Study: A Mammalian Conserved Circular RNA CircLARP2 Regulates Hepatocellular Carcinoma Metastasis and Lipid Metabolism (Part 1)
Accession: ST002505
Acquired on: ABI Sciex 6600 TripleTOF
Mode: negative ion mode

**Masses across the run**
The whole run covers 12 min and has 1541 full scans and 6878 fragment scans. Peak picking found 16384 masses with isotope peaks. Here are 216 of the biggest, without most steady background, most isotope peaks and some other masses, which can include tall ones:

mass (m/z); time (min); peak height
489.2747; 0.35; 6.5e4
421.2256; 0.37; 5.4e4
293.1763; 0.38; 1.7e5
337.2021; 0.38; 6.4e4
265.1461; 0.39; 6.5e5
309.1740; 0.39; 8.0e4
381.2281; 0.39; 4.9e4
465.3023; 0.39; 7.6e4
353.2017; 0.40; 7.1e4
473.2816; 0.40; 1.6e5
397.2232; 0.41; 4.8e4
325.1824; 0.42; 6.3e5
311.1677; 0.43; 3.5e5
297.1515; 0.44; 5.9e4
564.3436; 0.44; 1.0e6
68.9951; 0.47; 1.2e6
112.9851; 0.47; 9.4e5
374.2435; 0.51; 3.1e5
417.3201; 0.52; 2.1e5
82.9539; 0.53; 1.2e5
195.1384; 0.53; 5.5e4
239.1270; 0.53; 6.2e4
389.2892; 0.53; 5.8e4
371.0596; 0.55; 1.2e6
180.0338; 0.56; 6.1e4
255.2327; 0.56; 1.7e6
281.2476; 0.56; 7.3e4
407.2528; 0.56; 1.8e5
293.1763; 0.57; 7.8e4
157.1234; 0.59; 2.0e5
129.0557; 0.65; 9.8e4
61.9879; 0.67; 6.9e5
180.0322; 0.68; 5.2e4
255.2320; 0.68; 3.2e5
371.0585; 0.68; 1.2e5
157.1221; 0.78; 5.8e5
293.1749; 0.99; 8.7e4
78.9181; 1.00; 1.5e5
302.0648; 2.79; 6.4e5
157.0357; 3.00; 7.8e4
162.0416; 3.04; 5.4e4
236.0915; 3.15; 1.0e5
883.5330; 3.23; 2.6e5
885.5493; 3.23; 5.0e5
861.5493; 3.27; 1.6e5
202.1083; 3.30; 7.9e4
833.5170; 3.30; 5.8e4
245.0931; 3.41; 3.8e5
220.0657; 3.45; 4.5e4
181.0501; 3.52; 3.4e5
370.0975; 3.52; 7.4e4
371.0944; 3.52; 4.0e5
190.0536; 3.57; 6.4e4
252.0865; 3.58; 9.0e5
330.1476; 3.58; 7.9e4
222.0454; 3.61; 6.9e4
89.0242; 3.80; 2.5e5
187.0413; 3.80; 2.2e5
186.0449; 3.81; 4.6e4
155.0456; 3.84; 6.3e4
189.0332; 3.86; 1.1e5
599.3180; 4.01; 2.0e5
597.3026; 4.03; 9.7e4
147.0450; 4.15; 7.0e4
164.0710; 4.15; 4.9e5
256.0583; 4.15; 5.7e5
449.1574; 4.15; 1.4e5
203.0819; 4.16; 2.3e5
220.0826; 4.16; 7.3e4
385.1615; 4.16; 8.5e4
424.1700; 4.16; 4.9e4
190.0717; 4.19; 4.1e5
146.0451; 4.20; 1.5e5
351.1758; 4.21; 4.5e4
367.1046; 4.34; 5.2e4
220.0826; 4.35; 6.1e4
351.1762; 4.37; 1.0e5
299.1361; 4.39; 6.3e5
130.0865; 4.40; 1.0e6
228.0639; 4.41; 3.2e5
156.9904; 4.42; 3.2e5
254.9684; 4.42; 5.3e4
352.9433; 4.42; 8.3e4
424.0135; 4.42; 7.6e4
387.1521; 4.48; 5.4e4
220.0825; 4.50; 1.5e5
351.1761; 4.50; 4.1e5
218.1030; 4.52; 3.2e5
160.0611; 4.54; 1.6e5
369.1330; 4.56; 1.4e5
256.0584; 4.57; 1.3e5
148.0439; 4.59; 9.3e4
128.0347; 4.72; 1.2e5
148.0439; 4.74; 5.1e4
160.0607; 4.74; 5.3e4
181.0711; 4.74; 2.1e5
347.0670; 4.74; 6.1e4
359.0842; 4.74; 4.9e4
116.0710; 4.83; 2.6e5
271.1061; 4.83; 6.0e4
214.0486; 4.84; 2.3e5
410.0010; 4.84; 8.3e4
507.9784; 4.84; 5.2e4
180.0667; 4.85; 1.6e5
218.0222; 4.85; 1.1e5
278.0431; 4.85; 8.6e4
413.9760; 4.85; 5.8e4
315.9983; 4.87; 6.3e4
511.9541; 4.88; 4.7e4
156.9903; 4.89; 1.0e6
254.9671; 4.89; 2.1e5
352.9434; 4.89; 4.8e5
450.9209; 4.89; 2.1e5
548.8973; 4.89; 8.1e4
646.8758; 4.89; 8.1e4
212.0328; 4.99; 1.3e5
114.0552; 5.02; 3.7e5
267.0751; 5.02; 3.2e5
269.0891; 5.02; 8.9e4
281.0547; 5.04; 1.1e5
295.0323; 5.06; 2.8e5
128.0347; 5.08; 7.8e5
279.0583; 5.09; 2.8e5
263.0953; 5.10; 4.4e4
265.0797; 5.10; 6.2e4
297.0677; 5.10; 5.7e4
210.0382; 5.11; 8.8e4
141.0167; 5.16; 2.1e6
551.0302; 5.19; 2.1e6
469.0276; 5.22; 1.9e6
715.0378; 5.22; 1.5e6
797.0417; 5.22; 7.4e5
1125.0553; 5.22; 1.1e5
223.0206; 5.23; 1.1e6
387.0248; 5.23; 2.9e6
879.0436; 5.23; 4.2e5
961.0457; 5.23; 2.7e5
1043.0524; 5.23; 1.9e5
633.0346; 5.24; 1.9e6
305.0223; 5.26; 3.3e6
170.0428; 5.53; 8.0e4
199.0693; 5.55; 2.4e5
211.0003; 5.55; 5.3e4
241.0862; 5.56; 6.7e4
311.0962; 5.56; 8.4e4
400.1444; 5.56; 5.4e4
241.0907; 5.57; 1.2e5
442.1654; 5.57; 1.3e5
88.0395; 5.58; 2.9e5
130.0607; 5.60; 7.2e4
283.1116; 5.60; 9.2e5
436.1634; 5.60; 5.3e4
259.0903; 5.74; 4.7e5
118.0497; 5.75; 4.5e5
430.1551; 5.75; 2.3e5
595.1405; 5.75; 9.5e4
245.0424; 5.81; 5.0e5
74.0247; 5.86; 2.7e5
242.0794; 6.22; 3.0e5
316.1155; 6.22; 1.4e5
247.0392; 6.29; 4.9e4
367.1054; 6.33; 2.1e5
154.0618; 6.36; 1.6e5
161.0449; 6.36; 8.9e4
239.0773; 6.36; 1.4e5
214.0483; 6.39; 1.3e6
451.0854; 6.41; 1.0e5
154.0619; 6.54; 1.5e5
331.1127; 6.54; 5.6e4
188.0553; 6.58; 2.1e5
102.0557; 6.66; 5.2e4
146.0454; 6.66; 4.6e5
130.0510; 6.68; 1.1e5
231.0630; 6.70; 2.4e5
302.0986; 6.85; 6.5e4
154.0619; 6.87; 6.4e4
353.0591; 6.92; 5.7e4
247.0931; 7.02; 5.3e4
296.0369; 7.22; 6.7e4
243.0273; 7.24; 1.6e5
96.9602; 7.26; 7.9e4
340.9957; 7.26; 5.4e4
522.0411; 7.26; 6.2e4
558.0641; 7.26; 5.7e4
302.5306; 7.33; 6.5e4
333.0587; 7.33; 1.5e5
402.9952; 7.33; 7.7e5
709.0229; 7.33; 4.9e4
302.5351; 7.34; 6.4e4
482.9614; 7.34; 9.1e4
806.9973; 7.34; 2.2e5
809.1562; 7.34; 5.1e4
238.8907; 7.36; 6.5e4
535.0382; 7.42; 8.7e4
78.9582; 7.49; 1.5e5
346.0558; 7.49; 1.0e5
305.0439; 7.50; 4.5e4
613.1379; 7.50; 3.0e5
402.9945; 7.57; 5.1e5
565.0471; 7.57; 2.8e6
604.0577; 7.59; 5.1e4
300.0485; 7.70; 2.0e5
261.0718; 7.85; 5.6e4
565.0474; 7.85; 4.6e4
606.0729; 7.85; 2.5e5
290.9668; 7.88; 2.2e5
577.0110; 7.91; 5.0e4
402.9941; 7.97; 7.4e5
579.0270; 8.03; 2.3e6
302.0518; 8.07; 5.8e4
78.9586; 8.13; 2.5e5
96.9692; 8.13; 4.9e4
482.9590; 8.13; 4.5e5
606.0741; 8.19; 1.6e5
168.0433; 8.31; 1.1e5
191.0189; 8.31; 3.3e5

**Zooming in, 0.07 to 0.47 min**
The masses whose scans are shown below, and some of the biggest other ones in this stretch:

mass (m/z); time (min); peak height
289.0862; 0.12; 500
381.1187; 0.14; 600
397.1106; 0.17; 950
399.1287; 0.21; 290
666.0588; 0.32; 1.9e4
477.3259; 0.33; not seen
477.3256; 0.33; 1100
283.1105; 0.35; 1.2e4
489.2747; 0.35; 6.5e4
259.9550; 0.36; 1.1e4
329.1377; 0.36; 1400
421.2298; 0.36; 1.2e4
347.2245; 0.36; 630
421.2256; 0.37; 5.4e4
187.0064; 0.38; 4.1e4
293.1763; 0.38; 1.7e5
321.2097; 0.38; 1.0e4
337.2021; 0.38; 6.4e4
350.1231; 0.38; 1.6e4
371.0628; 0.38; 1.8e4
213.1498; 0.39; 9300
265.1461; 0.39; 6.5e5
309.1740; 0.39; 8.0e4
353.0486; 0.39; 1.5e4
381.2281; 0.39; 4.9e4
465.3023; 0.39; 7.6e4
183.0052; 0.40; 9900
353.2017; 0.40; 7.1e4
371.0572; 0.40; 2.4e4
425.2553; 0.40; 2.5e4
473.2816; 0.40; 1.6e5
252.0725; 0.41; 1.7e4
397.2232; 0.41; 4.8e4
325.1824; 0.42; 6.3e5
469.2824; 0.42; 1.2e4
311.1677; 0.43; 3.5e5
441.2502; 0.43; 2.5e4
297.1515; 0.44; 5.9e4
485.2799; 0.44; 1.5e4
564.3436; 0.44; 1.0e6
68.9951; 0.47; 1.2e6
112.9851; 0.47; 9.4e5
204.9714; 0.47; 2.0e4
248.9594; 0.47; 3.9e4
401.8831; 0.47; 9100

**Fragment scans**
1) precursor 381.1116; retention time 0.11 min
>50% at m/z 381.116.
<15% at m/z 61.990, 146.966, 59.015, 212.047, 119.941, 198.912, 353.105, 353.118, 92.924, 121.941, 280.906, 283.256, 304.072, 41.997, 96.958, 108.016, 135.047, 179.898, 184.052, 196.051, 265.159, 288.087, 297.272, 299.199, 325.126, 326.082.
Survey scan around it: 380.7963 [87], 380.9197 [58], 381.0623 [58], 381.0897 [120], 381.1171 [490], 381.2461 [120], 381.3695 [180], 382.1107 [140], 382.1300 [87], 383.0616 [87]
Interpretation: Losses from the precursor: CO to 353.118. Fragments with one fitting formula: 59.015 C2H3O2-.

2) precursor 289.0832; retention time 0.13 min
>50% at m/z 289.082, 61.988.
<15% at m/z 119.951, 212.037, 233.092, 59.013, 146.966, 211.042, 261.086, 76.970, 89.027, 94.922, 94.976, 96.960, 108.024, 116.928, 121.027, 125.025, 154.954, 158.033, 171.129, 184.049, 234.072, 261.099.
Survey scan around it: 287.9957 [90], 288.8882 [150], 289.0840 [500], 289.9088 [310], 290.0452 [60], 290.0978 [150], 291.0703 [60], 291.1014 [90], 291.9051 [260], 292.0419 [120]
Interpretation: Tentative formulas, best first: C14H13N2O5-, score 0.57. Under C14H13N2O5-: fragments: 261.086 C13H13N2O4-, 233.092 C12H13N2O3-, 211.042 C13H7O3-, 125.025 C6H5O3-, 59.013 C2H3O2-.

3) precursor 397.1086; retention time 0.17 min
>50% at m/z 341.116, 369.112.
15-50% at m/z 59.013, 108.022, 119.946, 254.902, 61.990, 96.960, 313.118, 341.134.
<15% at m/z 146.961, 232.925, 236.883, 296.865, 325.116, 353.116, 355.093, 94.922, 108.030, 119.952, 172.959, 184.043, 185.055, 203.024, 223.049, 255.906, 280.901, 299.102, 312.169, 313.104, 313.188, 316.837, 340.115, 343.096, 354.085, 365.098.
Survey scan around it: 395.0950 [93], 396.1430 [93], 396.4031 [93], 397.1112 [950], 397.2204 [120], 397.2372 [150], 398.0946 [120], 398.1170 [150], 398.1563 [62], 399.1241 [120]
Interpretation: Losses from the precursor: CO to 369.112. Fragments with one fitting formula: 59.013 C2H3O2-. Tentative formulas, best first: C17H21N2O7S-, score 0.15.

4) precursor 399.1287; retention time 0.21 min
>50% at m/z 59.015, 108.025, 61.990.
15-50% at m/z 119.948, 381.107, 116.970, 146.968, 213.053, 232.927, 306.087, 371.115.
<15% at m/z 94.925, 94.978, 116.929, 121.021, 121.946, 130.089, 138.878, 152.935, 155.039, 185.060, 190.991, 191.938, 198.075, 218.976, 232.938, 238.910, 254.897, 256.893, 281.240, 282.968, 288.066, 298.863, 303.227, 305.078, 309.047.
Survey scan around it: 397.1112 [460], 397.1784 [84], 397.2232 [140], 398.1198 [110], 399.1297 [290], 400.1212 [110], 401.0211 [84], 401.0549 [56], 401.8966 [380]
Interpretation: Fragments with one fitting formula: 130.089 C6H12NO2-, 59.015 C2H3O2-.

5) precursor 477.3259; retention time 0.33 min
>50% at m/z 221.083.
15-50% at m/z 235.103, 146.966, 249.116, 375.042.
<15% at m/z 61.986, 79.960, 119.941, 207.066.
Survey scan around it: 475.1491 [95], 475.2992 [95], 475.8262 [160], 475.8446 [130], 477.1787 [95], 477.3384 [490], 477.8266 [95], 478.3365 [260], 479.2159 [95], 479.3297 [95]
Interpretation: Best ion formula, uncertain: C28H45O6-. A better scan would help confirm this. Much of the strong signal is not assigned to this ion.

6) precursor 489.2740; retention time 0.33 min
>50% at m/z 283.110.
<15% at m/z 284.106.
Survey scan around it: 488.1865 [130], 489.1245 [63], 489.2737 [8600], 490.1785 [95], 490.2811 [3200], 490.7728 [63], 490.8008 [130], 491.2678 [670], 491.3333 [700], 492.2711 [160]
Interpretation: C28H42O5P-; most likely C28H43O5P as [M-H]-. No structure assigned. A better scan would help confirm this. Confidence 0.72.
Fragment ions: m/z 283.110 C14H20O4P-

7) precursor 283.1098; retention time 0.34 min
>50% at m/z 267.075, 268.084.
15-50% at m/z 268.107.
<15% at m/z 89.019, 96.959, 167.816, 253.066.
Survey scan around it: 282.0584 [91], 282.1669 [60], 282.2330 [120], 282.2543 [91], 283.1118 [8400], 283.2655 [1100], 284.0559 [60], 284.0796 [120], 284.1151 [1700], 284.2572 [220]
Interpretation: Appears at about the same time as scan 6, which has this ion among its fragments, so it may be a piece formed before the scan. Going by this scan only: Tentative formulas, best first: C16H15N2O3-, score 0.66. Top candidate: [M-H]- of C16H16N2O3.

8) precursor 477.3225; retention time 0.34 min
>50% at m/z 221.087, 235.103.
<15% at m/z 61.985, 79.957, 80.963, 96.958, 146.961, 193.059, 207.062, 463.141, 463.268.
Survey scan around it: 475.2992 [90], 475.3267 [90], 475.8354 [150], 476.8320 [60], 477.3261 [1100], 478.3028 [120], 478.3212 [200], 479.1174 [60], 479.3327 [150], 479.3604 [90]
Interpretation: Best ion formula, uncertain: C28H45O6-. A better scan would help confirm this. Much of the strong signal is not assigned to this ion.

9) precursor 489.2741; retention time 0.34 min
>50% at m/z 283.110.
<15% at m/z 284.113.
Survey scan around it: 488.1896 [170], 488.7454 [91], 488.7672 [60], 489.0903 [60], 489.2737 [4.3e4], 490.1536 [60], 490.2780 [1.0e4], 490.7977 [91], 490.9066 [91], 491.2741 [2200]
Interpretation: C28H42O5P-; most likely C28H43O5P as [M-H]-. No structure assigned. Confidence 0.78.
Fragment ions: m/z 283.110 C14H20O4P-

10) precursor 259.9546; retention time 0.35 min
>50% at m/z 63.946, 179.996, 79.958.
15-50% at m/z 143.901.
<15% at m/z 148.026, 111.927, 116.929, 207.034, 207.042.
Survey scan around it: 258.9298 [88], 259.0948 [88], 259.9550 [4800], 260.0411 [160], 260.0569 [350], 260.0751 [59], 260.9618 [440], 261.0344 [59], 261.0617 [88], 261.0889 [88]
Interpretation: Likely inorganic or metal-containing ion. Confidence 0.80.

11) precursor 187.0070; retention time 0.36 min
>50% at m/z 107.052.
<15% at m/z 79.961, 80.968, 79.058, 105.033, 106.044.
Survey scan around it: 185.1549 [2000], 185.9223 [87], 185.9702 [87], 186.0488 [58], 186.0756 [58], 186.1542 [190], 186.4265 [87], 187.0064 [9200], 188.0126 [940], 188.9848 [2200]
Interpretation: The ion is C7H7O4S-. A better scan would help confirm this. Much of the strong signal is not assigned to this ion.

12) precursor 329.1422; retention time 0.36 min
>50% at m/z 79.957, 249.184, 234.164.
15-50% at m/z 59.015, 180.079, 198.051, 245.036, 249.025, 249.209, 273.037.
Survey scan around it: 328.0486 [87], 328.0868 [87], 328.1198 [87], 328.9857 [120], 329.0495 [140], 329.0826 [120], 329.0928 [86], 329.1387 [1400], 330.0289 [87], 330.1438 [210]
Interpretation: Losses from the precursor: SO3 to 249.184. Fragments with one fitting formula: 59.015 C2H3O2-. Tentative formulas, best first: C16H25O5S-, score 0.44.

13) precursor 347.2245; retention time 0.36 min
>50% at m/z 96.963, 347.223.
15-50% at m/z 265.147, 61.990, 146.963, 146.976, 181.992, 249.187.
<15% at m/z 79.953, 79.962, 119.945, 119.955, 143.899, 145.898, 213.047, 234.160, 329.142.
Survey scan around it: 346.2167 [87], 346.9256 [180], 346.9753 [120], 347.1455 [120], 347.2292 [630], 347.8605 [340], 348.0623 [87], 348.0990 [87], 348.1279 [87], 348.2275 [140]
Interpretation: Best ion formula, uncertain: C21H31O4-. This ion alone may not settle the call. Much of the strong signal is not assigned to this ion.

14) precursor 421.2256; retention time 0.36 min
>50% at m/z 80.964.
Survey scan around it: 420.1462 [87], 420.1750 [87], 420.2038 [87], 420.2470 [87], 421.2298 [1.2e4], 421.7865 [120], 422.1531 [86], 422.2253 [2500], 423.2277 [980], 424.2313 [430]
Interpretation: Best ion formula, uncertain: C20H37O7S-. Confidence 0.54.
Fragment ions: m/z 80.964 HO3S-
Possible structures for C20H38O7S [M-H]- (probability): 0.21 Docusate, CCCCC(CC)COC(=O)CC(C(=O)OCC(CC)CCCC)S(=O)(=O)O; 0.05 1,4-dioctoxy-1,4-dioxobutane-2-sulfonic acid, CCCCCCCCOC(=O)CC(C(=O)OCCCCCCCC)S(=O)(=O)O; 0.74 other

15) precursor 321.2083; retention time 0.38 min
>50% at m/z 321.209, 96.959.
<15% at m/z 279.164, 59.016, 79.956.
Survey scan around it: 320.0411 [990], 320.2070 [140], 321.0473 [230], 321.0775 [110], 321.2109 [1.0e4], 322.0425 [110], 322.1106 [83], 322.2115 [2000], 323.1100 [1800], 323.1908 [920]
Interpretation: C16H33O4S-; most likely C16H34O4S as [M-H]-. No structure assigned. Confidence 0.98.
Fragment ions: m/z 96.959 HO4S-; m/z 321.209 C16H33O4S- (precursor)
Possible structures for C16H34O4S [M-H]- (probability): 0.09 Hexadecyl sulfate, CCCCCCCCCCCCCCCCOS(=O)(=O)O; 0.07 2-hexyldecyl hydrogen sulfate, CCCCCCCCC(CCCCCC)COS(=O)(=O)O; 0.84 other

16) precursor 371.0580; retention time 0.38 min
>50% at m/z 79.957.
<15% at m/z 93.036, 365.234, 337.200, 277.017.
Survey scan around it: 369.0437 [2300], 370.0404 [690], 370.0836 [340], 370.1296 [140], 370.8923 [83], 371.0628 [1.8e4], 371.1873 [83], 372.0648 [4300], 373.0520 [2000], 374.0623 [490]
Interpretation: C19H15O6S-; most likely C19H16O6S as [M-H]-. No structure assigned. Confidence 0.96.
Fragment ions: m/z 93.036 C6H5O-
Possible structures for C19H16O6S [M-H]- (probability): 0.29 2-[hydroxy-bis(4-hydroxyphenyl)methyl]benzenesulfonic acid, O=S(=O)(O)c1ccccc1C(O)(c1ccc(O)cc1)c1ccc(O)cc1; 0.07 O=S(=O)(O)C(Oc1ccccc1)(Oc1ccccc1)Oc1ccccc1 (in silico); 0.64 other

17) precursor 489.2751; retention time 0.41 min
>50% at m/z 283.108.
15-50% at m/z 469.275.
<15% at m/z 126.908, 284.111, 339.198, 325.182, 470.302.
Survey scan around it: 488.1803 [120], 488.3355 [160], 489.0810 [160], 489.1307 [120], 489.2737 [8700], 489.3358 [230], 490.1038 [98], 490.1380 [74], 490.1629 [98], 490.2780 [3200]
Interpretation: C28H42O5P-; most likely C28H43O5P as [M-H]-. No structure assigned. A better scan would help confirm this. Confidence 0.86.
Fragment ions: m/z 283.108 C14H20O4P-

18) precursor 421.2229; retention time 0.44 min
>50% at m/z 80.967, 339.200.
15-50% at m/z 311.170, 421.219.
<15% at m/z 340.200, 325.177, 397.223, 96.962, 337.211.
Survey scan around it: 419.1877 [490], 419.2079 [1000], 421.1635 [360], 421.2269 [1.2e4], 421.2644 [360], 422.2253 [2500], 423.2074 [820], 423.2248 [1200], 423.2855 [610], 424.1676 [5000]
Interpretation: [M-H]- of C20H38O7S; best candidate, uncertain: Docusate, CCCCC(CC)COC(=O)CC(C(=O)OCC(CC)CCCC)S(=O)(=O)O. A better scan would help confirm this. Confidence 0.57.
Fragment ions: m/z 80.967 HO3S-; m/z 311.170 C17H27O3S-; m/z 339.200 C19H31O3S-
Possible structures for C20H38O7S [M-H]- (probability): 0.57 Docusate, CCCCC(CC)COC(=O)CC(C(=O)OCC(CC)CCCC)S(=O)(=O)O; 0.05 1,4-dioctoxy-1,4-dioxobutane-2-sulfonic acid, CCCCCCCCOC(=O)CC(C(=O)OCCCCCCCC)S(=O)(=O)O; 0.03 1,4-di(octan-3-yloxy)-1,4-dioxobutane-2-sulfonic acid, CCCCCC(CC)OC(=O)CC(C(=O)OC(CC)CCCCC)S(=O)(=O)O; 0.35 other

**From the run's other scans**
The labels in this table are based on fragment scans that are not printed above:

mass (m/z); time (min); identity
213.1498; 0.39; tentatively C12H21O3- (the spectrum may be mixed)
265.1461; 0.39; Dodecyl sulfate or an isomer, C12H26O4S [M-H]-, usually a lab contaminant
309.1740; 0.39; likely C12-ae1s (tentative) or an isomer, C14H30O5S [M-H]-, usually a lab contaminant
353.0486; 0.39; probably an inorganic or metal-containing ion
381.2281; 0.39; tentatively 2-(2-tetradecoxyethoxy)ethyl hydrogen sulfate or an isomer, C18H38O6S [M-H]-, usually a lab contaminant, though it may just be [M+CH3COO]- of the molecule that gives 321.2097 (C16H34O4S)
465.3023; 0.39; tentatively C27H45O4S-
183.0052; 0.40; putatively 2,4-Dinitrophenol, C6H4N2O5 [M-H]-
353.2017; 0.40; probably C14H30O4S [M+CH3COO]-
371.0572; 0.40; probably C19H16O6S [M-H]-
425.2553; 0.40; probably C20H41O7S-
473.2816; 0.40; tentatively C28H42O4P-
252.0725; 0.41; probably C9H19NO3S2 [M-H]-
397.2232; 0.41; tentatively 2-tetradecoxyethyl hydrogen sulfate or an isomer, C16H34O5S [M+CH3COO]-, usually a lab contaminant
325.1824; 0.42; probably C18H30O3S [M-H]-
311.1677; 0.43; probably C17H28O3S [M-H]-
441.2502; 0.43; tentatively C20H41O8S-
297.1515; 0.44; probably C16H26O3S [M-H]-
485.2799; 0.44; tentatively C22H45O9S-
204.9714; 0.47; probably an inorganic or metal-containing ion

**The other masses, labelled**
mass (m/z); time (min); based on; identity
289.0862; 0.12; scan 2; unassigned
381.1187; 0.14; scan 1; unassigned
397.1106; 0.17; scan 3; unassigned
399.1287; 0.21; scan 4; unassigned
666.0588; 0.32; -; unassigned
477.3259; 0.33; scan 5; tentatively C28H45O6- (the spectrum may be mixed) (not in the survey scan, so doubtful)
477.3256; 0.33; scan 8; tentatively C28H45O6- (the spectrum may be mixed)
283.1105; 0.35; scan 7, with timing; probably an in-source fragment of the molecule that gives 489.2747 (C28H43O5P)
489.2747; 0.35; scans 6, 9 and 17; probably C28H43O5P [M-H]-
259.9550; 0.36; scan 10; probably an inorganic or metal-containing ion
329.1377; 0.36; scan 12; unassigned
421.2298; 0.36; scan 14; tentatively C20H37O7S-
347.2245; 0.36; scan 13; tentatively C21H31O4- (the spectrum may be mixed)
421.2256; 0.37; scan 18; tentatively Docusate, C20H38O7S [M-H]-, usually a lab contaminant
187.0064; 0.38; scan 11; probably C7H7O4S- (the spectrum may be mixed)
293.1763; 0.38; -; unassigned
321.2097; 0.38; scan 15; probably C16H34O4S [M-H]-
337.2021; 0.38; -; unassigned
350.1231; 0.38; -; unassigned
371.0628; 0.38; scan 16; probably C19H16O6S [M-H]-
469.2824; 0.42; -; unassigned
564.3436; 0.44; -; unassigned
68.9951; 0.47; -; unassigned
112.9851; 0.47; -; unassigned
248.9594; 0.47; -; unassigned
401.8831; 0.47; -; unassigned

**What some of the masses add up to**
- At 0.35 min, 2 masses probably come from one molecule, C28H43O5P: 489.2747 [M-H]- and 283.1105 fragment.